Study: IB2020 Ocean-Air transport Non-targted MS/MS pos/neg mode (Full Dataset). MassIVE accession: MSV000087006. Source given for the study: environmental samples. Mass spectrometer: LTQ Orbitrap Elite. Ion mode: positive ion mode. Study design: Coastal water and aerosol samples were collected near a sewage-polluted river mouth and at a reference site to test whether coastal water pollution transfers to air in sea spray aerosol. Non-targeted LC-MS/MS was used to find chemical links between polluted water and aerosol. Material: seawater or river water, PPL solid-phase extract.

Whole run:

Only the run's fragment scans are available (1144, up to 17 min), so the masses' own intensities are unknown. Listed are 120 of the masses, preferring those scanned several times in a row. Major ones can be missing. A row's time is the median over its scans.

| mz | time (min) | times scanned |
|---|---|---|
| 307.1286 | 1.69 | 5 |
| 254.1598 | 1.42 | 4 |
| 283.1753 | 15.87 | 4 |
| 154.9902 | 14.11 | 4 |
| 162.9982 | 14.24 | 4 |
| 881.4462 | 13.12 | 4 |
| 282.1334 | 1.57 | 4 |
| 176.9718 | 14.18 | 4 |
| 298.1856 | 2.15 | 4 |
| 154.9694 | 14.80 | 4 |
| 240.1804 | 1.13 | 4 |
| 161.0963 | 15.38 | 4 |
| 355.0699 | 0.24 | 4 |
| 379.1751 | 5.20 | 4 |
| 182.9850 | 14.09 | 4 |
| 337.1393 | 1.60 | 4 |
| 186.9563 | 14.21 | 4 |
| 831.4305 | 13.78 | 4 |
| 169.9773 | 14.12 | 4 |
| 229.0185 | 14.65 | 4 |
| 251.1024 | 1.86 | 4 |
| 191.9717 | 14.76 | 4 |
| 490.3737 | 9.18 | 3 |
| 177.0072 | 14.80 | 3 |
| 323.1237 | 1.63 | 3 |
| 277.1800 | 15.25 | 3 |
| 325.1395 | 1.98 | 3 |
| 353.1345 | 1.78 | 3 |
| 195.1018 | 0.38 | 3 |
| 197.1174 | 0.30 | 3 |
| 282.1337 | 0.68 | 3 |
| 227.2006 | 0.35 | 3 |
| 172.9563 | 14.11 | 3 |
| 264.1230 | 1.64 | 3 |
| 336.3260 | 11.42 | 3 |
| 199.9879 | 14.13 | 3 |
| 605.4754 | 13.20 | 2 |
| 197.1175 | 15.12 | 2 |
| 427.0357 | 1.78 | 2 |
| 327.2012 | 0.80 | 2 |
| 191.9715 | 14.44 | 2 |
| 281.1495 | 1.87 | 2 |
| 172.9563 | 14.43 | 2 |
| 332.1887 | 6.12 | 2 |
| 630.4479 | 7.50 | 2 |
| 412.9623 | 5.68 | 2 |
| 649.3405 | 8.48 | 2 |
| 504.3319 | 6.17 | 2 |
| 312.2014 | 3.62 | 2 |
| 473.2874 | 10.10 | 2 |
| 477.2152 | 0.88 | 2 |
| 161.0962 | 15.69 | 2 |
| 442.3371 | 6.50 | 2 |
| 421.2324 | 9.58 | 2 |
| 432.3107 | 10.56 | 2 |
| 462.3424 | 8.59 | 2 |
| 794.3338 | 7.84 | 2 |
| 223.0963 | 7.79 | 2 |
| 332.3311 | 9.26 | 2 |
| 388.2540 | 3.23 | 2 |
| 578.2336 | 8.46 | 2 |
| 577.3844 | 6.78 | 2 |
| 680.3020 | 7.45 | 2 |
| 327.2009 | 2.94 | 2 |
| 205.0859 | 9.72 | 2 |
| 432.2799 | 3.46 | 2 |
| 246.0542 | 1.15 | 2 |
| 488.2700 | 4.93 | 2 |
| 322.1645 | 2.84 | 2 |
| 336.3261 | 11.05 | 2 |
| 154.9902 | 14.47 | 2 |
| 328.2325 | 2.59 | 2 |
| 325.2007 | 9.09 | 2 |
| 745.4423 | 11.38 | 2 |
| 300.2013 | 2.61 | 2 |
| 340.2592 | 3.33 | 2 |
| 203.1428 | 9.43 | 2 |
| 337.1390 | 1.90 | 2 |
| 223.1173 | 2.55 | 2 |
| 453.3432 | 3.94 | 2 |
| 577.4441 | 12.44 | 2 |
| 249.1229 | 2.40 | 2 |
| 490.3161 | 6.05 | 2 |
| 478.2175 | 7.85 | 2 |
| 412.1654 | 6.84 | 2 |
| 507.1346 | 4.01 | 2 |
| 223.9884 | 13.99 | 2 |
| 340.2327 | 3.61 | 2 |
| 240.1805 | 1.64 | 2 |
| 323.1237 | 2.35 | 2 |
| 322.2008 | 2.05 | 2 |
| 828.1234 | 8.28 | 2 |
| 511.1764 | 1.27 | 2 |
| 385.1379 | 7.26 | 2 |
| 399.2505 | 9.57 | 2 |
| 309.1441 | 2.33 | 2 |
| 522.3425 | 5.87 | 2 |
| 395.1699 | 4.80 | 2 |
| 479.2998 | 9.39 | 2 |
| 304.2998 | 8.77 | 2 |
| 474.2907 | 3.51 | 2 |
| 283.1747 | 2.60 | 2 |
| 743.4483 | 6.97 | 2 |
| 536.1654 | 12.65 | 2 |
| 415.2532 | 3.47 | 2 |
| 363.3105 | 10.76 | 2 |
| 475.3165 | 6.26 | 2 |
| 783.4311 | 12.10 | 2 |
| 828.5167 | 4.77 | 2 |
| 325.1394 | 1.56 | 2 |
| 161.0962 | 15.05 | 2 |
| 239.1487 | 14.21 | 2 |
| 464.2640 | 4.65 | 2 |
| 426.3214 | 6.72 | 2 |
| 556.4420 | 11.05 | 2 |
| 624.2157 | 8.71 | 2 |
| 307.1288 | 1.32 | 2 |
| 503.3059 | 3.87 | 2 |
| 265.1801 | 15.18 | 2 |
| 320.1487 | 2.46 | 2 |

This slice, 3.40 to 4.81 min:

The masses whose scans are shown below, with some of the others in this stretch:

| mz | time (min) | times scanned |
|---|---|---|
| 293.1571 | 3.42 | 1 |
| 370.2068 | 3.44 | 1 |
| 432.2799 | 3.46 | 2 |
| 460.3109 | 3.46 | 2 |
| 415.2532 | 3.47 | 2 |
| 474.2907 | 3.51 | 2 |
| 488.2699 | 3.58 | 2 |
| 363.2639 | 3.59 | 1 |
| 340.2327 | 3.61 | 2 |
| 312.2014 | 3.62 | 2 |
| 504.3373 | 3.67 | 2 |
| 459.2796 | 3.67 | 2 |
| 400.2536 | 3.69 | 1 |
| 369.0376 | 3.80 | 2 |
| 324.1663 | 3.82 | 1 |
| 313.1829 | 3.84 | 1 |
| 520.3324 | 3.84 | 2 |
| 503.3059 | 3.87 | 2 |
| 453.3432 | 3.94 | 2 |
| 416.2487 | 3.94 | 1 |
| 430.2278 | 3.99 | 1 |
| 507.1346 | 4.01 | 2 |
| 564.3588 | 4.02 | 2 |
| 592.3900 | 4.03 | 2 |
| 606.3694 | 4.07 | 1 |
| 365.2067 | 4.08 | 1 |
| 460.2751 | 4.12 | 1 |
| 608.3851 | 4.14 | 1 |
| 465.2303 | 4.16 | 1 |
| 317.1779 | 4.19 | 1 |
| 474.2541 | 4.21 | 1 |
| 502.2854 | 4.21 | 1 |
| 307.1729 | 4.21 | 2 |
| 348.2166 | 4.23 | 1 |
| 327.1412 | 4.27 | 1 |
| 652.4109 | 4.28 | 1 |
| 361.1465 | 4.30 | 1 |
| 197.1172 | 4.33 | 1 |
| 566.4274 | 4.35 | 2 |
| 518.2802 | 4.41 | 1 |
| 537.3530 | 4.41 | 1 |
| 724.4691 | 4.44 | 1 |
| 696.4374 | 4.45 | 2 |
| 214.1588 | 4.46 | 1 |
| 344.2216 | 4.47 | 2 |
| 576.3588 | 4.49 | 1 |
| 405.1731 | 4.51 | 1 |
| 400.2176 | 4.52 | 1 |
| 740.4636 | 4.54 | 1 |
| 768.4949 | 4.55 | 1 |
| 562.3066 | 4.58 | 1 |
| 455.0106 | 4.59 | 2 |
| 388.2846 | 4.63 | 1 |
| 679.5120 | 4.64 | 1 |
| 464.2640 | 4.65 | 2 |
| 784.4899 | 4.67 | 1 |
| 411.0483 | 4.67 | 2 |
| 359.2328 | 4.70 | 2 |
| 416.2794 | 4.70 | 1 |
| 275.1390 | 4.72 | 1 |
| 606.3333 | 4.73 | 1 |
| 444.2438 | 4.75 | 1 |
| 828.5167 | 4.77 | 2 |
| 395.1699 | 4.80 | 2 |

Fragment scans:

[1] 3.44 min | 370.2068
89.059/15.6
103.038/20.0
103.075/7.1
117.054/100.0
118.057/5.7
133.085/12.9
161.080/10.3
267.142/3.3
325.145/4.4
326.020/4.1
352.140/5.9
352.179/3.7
C15H32NO9+; most likely C15H28O9 as [M+NH4]+. No structure assigned. Confidence 0.95. Likely class: Carboxylic acids and derivatives.
Candidates for C15H28O9 [M+NH4]+, with the chance of each:
- 18% COC(=O)CCOCCOCCOCCOCCOCC(=O)OC
- 13% COC(=O)CCOCCOCCOCCOCCOCCC(=O)O
- 9% CCOC(=O)COCCOCCOCCOCCOCC(=O)OC (in silico)
- 60% something else
Peak assignments:
- 161.080 = C7H13O4+
- 133.085 = C6H13O3+
- 117.054 = C5H9O3+
- 103.075 = C5H11O2+
- 103.038 = C4H7O3+
- 89.059 = C4H9O2+

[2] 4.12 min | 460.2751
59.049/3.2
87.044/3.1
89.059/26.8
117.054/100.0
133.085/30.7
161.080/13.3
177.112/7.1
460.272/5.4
[M+NH4]+ of C19H38O11, probably COC(=O)COCCOCCOCCOCCOCCOCCOCCOCCO. Confidence 0.74.
Candidates for C19H38O11 [M+NH4]+, with the chance of each:
- 74% COC(=O)COCCOCCOCCOCCOCCOCCOCCOCCO
- 5% O=C(O)CCOCCOCCOCCOCCOCCOCCOCCOCCO
- 21% something else
Peak assignments:
- 460.272 = C19H42NO11+ (precursor)
- 177.112 = C8H17O4+
- 161.080 = C7H13O4+
- 133.085 = C6H13O3+
- 117.054 = C5H9O3+
- 89.059 = C4H9O2+

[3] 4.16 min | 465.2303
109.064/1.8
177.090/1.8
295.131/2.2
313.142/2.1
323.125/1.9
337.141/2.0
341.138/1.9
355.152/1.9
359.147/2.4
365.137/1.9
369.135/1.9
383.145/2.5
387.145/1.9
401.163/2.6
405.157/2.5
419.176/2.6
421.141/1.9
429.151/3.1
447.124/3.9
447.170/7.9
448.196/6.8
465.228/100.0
Appears at about the same time as scan 2, and the two masses fit one molecule, C19H38O11, as [M+NH4]+ there and [M+Na]+ here. So this ion is probably C19H38NaO11+.

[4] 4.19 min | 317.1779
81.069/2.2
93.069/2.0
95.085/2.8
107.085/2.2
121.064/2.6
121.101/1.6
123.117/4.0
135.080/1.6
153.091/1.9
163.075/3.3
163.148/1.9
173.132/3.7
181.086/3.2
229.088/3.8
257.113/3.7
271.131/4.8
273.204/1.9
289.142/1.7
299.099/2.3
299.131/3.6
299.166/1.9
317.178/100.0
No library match. Formula: undetermined. Precursor loses H2O to 299.166. Small ions: 173.132 C13H17+, 163.148 C12H19+, 153.091 C9H13O2+, 123.117 C9H15+, 121.101 C9H13+, 107.085 C8H11+, 95.085 C7H11+, 93.069 C7H9+, 81.069 C6H9+.

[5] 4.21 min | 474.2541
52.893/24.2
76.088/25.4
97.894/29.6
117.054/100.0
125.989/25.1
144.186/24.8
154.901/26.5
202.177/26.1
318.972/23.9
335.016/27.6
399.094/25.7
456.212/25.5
Best ion formula, uncertain: C19H40NO12+. This scan alone may not settle the call.

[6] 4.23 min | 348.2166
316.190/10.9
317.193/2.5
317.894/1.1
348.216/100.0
Best ion formula, uncertain: C20H30NO4+. Confidence 0.74.
Peak assignments:
- 348.216 = C20H30NO4+ (precursor)
- 316.190 = C19H26NO3+

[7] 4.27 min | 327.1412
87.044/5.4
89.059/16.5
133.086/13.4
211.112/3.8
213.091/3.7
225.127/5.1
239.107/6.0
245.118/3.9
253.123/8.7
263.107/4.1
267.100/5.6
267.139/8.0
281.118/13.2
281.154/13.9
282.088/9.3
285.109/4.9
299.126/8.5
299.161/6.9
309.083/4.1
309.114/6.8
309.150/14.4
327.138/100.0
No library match. Formula: undetermined. Small ions: 133.086 C6H13O3+, 89.059 C4H9O2+, 87.044 C4H7O2+.

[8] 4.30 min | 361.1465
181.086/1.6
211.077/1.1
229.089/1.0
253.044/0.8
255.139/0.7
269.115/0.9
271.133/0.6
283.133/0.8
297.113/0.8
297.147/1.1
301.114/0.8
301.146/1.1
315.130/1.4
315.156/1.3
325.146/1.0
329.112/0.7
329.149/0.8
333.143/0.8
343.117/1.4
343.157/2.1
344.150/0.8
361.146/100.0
Reads as metal adduct ion. Confidence 0.51.

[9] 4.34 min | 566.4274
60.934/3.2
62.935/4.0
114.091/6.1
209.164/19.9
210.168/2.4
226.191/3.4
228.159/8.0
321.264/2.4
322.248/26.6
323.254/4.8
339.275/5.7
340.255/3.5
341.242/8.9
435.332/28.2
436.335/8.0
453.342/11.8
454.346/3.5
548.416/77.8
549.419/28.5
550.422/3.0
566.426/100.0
C30H56N5O5+; most likely C30H55N5O5 as [M+H]+. No structure assigned. Confidence 0.85.
Candidates for C30H55N5O5 [M+H]+, with the chance of each:
- 45% O=C1CCCCCNC(=O)CCCCCNC(=O)CCCCCNC(=O)CCCCCNC(=O)CCCCCN1
- 55% something else
Peak assignments:
- 566.426 = C30H56N5O5+ (precursor)
- 548.416 = C30H54N5O4+
- 453.342 = C24H45N4O4+
- 435.332 = C24H43N4O3+
- 341.242 = C18H33N2O4+
- 339.275 = C18H35N4O2+
- 322.248 = C18H32N3O2+
- 228.159 = C12H22NO3+
- 226.191 = C12H24N3O+
- 209.164 = C12H21N2O+
- 114.091 = C6H12NO+

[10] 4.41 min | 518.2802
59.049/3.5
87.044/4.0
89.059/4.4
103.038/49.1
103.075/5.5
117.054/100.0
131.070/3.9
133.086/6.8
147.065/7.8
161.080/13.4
[M+NH4]+ of C21H40O13; best candidate, uncertain: COC(=O)COCCOCCOCCOCCOCCOCCOCCOCCOCC(=O)O. Confidence 0.67. Likely class: Carboxylic acids and derivatives.
Candidates for C21H40O13 [M+NH4]+, with the chance of each:
- 67% COC(=O)COCCOCCOCCOCCOCCOCCOCCOCCOCC(=O)O
- 33% something else
Peak assignments:
- 161.080 = C7H13O4+
- 147.065 = C6H11O4+
- 133.086 = C6H13O3+
- 117.054 = C5H9O3+
- 103.075 = C5H11O2+
- 103.038 = C4H7O3+
- 89.059 = C4H9O2+

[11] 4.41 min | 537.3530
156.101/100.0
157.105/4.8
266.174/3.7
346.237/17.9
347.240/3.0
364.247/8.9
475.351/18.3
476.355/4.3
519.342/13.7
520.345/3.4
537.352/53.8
Best ion formula, uncertain: C29H49N2O7+. Confidence 0.85.
Peak assignments:
- 537.352 = C29H49N2O7+ (precursor)
- 519.342 = C29H47N2O6+
- 475.351 = C28H47N2O4+
- 364.247 = C21H34NO4+
- 346.237 = C21H32NO3+
- 156.101 = C8H14NO2+

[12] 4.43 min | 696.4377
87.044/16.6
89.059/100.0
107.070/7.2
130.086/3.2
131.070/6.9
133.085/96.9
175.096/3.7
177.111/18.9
[M+NH4]+ of C30H62O16, probably HO-PEG15-OH, OCCOCCOCCOCCOCCOCCOCCOCCOCCOCCOCCOCCOCCOCCOCCO. Confidence 0.89.
Candidates for C30H62O16 [M+NH4]+, with the chance of each:
- 89% HO-PEG15-OH, OCCOCCOCCOCCOCCOCCOCCOCCOCCOCCOCCOCCOCCOCCOCCO
- 11% something else
Peak assignments:
- 177.111 = C8H17O4+
- 133.085 = C6H13O3+
- 131.070 = C6H11O3+
- 107.070 = C4H11O3+
- 89.059 = C4H9O2+
- 87.044 = C4H7O2+

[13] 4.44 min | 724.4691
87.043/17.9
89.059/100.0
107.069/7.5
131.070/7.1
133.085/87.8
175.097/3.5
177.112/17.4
Best ion formula, uncertain: C32H70NO16+. Confidence 0.59.
Candidates for C32H66O16 [M+NH4]+, with the chance of each:
- 11% OCCOCCOCCOCCOCCOCCOCCOCCCCOCCOCCOCCOCCOCCOCCOCCO (in silico)
- 4% CCOCCOCCOCCOCCOCCOCCOCCOCCOCCOCCOCCOCCOCCOCCOCCO
- 85% something else
Peak assignments:
- 177.112 = C8H17O4+
- 133.085 = C6H13O3+
- 131.070 = C6H11O3+
- 107.069 = C4H11O3+
- 89.059 = C4H9O2+
- 87.043 = C4H7O2+

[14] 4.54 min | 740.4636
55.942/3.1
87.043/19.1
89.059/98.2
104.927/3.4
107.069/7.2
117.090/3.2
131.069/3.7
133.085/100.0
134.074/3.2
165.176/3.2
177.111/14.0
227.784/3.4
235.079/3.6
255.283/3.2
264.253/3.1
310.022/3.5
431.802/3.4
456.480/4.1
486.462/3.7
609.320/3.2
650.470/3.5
[M+NH4]+ of C32H66O17, probably HO-PEG16-OH, OCCOCCOCCOCCOCCOCCOCCOCCOCCOCCOCCOCCOCCOCCOCCOCCO. Confidence 0.82.
Candidates for C32H66O17 [M+NH4]+, with the chance of each:
- 82% HO-PEG16-OH, OCCOCCOCCOCCOCCOCCOCCOCCOCCOCCOCCOCCOCCOCCOCCOCCO
- 18% something else
Peak assignments:
- 177.111 = C8H17O4+
- 133.085 = C6H13O3+
- 107.069 = C4H11O3+
- 89.059 = C4H9O2+
- 87.043 = C4H7O2+

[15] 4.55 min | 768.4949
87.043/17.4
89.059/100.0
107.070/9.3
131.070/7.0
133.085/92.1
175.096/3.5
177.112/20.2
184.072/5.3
C34H74NO17+; most likely C34H70O17 as [M+NH4]+. No structure assigned. Confidence 0.89.
Candidates for C34H70O17 [M+NH4]+, with the chance of each:
- 7% CCC(CO)(COCCOCCOCCOCCOCCOCCOCCO)COCCOCCOCCOCCOCCOCCOCCO (in silico)
- 4% CCC(COCCOCCOCCOCCO)(COCCOCCOCCOCCOCCO)COCCOCCOCCOCCOCCO (in silico)
- 89% something else
Peak assignments:
- 177.112 = C8H17O4+
- 133.085 = C6H13O3+
- 131.070 = C6H11O3+
- 107.070 = C4H11O3+
- 89.059 = C4H9O2+
- 87.043 = C4H7O2+

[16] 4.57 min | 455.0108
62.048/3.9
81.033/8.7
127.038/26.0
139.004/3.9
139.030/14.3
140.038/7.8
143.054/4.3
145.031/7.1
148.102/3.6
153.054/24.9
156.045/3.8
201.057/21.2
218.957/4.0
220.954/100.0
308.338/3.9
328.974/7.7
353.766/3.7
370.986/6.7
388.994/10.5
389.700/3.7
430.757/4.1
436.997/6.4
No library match. Formula: undetermined. Small ions: 153.054 C8H9O3+, 127.038 C6H7O3+, 81.033 C5H5O+.

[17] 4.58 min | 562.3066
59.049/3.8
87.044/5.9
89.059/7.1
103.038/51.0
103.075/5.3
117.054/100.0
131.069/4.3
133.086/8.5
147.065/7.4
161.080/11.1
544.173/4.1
[M+NH4]+ of C23H44O14; best candidate, uncertain: COC(=O)COCCOCCOCCOCCOCCOCCOCCOCCOCCOCC(=O)O. Confidence 0.62.
Candidates for C23H44O14 [M+NH4]+, with the chance of each:
- 62% COC(=O)COCCOCCOCCOCCOCCOCCOCCOCCOCCOCC(=O)O
- 38% something else
Peak assignments:
- 161.080 = C7H13O4+
- 147.065 = C6H11O4+
- 133.086 = C6H13O3+
- 131.069 = C6H11O3+
- 117.054 = C5H9O3+
- 103.075 = C5H11O2+
- 103.038 = C4H7O3+
- 89.059 = C4H9O2+
- 87.044 = C4H7O2+

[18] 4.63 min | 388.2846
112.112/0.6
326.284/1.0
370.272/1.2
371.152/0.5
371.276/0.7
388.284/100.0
Ion formula C24H38NO3+; adduct and structure open. Confidence 0.98.
Peak assignments:
- 388.284 = C24H38NO3+ (precursor)
- 370.272 = C24H36NO2+
- 326.284 = C23H36N+
- 112.112 = C7H14N+

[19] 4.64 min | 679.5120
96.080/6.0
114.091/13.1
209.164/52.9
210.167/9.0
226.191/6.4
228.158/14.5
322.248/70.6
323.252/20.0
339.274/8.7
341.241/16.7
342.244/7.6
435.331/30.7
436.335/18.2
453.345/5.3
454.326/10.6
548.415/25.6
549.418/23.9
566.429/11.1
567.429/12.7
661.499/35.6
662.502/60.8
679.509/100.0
Best ion formula, uncertain: C36H67N6O6+. This scan alone may not settle the call. Confidence 0.79.
Peak assignments:
- 679.509 = C36H67N6O6+ (precursor)
- 661.499 = C36H65N6O5+
- 566.429 = C35H56N3O3+
- 548.415 = C30H54N5O4+
- 454.326 = C24H44N3O5+
- 435.331 = C24H43N4O3+
- 341.241 = C16H31N5O3+•
- 339.274 = C18H35N4O2+
- 322.248 = C18H32N3O2+
- 228.158 = C12H22NO3+
- 226.191 = C12H24N3O+
- 209.164 = C12H21N2O+
- 114.091 = C6H12NO+
- 96.080 = C6H10N+

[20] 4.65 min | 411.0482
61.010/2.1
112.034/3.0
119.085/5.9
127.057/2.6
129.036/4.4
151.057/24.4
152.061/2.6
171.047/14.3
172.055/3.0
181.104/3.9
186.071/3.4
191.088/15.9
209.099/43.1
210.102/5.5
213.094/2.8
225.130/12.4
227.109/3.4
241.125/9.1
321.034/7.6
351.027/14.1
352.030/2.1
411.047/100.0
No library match. Formula candidates: C16H20BrN4O2S+ 0.42; C19H20ClO4S2+ 0.09. Precursor loses C2H4O2 to 351.027. Small ions: 119.085 C9H11+.

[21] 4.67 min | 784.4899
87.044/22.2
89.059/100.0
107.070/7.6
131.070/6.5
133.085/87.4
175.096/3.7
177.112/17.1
[M+NH4]+ of C34H70O18, probably HO-PEG17-OH, OCCOCCOCCOCCOCCOCCOCCOCCOCCOCCOCCOCCOCCOCCOCCOCCOCCO. Confidence 0.87. Likely class: Organooxygen compounds.
Candidates for C34H70O18 [M+NH4]+, with the chance of each:
- 87% HO-PEG17-OH, OCCOCCOCCOCCOCCOCCOCCOCCOCCOCCOCCOCCOCCOCCOCCOCCOCCO
- 13% something else
Peak assignments:
- 177.112 = C8H17O4+
- 133.085 = C6H13O3+
- 131.070 = C6H11O3+
- 107.070 = C4H11O3+
- 89.059 = C4H9O2+
- 87.044 = C4H7O2+

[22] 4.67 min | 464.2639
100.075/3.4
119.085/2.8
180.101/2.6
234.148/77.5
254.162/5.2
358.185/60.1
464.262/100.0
Best ion formula, uncertain: C25H38NO7+. Confidence 0.54.
Peak assignments:
- 464.262 = C25H38NO7+ (precursor)
- 358.185 = C17H28NO7+
- 234.148 = C14H20NO2+
- 100.075 = C5H10NO+

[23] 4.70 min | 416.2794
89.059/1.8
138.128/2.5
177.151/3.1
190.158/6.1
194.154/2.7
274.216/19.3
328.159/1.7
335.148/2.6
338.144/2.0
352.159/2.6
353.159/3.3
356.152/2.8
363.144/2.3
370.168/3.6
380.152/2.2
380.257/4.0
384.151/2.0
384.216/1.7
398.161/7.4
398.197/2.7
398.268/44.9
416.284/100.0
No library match. Formula candidates: C25H38NO4+ 0.91. If right, neutral C25H37NO4, [M+H]+. Under C25H38NO4+: assigned ions: 398.268 C25H36NO3+, 380.257 C25H34NO2+, 274.216 C18H28NO+, 194.154 C12H20NO+, 190.158 C13H20N+, 138.128 C9H16N+. Precursor loses H2O to 398.268.

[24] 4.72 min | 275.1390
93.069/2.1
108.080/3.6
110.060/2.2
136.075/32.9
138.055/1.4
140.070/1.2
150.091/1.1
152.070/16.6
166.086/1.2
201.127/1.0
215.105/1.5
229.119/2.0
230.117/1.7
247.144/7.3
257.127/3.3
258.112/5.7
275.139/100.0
C15H19N2O3+; most likely C15H18N2O3 as [M+H]+. No structure assigned. Confidence 0.97.
Peak assignments:
- 275.139 = C15H19N2O3+ (precursor)
- 258.112 = C15H16NO3+
- 257.127 = C15H17N2O2+
- 230.117 = C14H16NO2+
- 215.105 = C14H15O2+
- 152.070 = C8H10NO2+
- 138.055 = C7H8NO2+
- 136.075 = C8H10NO+
- 110.060 = C6H8NO+
- 108.080 = C7H10N+
- 93.069 = C7H9+

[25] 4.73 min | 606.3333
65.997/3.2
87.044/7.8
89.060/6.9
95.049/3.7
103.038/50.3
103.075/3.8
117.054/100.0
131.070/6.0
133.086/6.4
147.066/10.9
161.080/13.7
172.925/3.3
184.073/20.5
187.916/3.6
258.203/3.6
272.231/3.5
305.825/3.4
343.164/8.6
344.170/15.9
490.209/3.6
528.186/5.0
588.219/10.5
[M+NH4]+ of C25H48O15; best candidate, uncertain: COC(=O)COCCOCCOCCOCCOCCOCCOCCOCCOCCOCCOCC(=O)O. Confidence 0.69. Likely class: Carboxylic acids and derivatives.
Candidates for C25H48O15 [M+NH4]+, with the chance of each:
- 69% COC(=O)COCCOCCOCCOCCOCCOCCOCCOCCOCCOCCOCC(=O)O
- 31% something else
Peak assignments:
- 161.080 = C7H13O4+
- 147.066 = C6H11O4+
- 133.086 = C6H13O3+
- 131.070 = C6H11O3+
- 117.054 = C5H9O3+
- 103.038 = C4H7O3+
- 89.060 = C4H9O2+
- 87.044 = C4H7O2+

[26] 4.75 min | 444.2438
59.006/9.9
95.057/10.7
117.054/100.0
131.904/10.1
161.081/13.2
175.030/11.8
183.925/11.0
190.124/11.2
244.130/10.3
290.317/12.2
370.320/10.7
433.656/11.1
C18H38NO11+; most likely C18H34O11 as [M+NH4]+. No structure assigned. Confidence 0.72. Likely class: Carboxylic acids and derivatives. This scan alone may not settle the call.
Candidates for C18H34O11 [M+NH4]+, with the chance of each:
- 28% COC(=O)COCCOCCOCCOCCOCCOCCOCC(=O)OC
- 13% O=C(O)CCOCCOCCOCCOCCOCCOCCOCCC(=O)O
- 59% something else
Peak assignments:
- 161.081 = C7H13O4+
- 117.054 = C5H9O3+

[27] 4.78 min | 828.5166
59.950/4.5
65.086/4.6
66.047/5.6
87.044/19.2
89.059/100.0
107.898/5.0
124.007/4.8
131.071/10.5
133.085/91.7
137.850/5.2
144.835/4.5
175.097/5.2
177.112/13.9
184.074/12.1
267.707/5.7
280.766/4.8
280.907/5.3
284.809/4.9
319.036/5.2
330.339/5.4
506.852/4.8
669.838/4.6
Best ion formula, uncertain: C36H78NO19+. This ion alone may not settle the call. Confidence 0.59.
Peak assignments:
- 177.112 = C8H17O4+
- 133.085 = C6H13O3+
- 89.059 = C4H9O2+
- 87.044 = C4H7O2+

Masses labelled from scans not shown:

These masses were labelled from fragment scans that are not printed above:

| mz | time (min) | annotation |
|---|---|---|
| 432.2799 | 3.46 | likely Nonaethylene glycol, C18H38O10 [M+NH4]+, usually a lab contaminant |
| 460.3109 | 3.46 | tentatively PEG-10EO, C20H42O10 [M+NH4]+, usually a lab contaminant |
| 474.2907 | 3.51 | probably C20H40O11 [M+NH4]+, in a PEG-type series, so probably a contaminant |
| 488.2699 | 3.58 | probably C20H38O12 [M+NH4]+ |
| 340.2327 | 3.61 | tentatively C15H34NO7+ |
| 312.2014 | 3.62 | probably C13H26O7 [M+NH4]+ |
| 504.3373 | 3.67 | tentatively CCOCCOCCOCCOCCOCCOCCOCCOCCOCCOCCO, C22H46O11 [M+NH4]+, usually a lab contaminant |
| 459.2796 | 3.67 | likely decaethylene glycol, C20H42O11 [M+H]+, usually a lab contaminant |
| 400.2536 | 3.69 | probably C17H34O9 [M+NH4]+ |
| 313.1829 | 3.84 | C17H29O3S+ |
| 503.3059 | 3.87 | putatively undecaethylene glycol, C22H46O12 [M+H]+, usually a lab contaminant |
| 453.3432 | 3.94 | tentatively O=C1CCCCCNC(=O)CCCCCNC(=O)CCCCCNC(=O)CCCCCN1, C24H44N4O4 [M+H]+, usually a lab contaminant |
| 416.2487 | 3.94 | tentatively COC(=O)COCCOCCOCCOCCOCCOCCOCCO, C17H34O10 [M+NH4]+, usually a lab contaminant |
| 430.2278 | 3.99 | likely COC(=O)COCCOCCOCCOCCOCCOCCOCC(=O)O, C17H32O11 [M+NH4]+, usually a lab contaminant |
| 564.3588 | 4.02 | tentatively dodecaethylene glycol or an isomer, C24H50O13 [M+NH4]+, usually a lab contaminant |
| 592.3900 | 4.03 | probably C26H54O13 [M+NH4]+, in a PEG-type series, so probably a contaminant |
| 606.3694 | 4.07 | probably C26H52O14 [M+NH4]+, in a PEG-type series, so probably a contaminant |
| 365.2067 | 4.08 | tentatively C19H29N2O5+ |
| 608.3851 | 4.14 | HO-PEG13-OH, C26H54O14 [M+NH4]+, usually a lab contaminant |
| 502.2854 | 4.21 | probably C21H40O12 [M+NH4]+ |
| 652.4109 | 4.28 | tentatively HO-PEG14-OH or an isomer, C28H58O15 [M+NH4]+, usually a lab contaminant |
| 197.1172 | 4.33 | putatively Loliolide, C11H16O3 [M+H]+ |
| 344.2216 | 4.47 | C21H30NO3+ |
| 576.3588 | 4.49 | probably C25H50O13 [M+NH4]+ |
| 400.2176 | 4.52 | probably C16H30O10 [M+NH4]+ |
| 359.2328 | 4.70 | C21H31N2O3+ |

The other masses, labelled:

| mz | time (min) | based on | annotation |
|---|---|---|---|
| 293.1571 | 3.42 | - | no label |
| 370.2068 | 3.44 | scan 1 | probably C15H28O9 [M+NH4]+ |
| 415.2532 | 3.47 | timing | probably [M+H]+ of the molecule that gives 432.2799 (likely Nonaethylene glycol), usually a lab contaminant |
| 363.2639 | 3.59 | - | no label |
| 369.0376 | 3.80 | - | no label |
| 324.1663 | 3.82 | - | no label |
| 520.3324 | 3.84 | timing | probably [M+NH4]+ of the molecule that gives 503.3059 (putatively undecaethylene glycol), usually a lab contaminant |
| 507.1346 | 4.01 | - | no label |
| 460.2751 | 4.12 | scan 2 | likely COC(=O)COCCOCCOCCOCCOCCOCCOCCOCCO, C19H38O11 [M+NH4]+, usually a lab contaminant |
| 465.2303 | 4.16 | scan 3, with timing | probably [M+Na]+ of the molecule that gives 460.2751 (likely COC(=O)COCCOCCOCCOCCOCCOCCOCCOCCO), usually a lab contaminant |
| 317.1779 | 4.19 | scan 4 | no label |
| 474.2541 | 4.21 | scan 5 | tentatively C19H40NO12+, in a PEG-type series, so probably a contaminant |
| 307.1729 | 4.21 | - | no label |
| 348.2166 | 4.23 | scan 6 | tentatively C20H30NO4+ |
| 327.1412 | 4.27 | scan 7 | no label |
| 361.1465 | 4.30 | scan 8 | probably a metal adduct ion |
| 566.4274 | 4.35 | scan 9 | probably C30H55N5O5 [M+H]+ |
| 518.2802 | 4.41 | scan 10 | tentatively COC(=O)COCCOCCOCCOCCOCCOCCOCCOCCOCC(=O)O, C21H40O13 [M+NH4]+, usually a lab contaminant |
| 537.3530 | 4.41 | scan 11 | tentatively C29H49N2O7+ |
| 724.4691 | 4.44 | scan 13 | tentatively C32H70NO16+ |
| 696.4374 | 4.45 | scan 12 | likely HO-PEG15-OH, C30H62O16 [M+NH4]+, usually a lab contaminant |
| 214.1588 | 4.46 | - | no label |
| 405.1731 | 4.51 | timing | probably [M+Na]+ of the molecule that gives 400.2176 (C16H30O10) |
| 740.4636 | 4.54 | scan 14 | likely HO-PEG16-OH, C32H66O17 [M+NH4]+, usually a lab contaminant |
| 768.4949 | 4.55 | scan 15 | probably C34H70O17 [M+NH4]+ |
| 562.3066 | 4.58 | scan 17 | tentatively COC(=O)COCCOCCOCCOCCOCCOCCOCCOCCOCCOCC(=O)O, C23H44O14 [M+NH4]+, usually a lab contaminant |
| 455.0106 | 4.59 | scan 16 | no label |
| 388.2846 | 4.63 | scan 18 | C24H38NO3+ |
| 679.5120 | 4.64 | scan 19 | tentatively C36H67N6O6+ |
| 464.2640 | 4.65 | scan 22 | tentatively C25H38NO7+ |
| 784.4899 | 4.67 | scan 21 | likely HO-PEG17-OH, C34H70O18 [M+NH4]+, usually a lab contaminant |
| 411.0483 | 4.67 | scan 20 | no label |
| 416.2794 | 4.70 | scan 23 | no label |
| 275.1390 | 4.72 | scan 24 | probably C15H18N2O3 [M+H]+ |
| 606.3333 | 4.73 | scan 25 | tentatively COC(=O)COCCOCCOCCOCCOCCOCCOCCOCCOCCOCCOCC(=O)O, C25H48O15 [M+NH4]+, usually a lab contaminant |
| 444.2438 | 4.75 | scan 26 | probably C18H34O11 [M+NH4]+ |
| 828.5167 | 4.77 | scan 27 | tentatively C36H78NO19+, in a PEG-type series, so probably a contaminant |
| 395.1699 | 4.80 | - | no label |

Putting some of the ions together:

- At 3.46 min, 2 masses probably come from one molecule, likely Nonaethylene glycol (C18H38O10), usually a lab contaminant: 432.2799 [M+NH4]+ and 415.2532 [M+H]+.
- At 3.87 min, 2 masses probably come from one molecule, putatively undecaethylene glycol (C22H46O12), usually a lab contaminant: 503.3059 [M+H]+ and 520.3324 [M+NH4]+.
- At 4.12 min, 2 masses probably come from one molecule, likely COC(=O)COCCOCCOCCOCCOCCOCCOCCOCCO (C19H38O11), usually a lab contaminant: 460.2751 [M+NH4]+ and 465.2303 [M+Na]+.
- At 4.52 min, 2 masses probably come from one molecule, C16H30O10: 400.2176 [M+NH4]+ and 405.1731 [M+Na]+.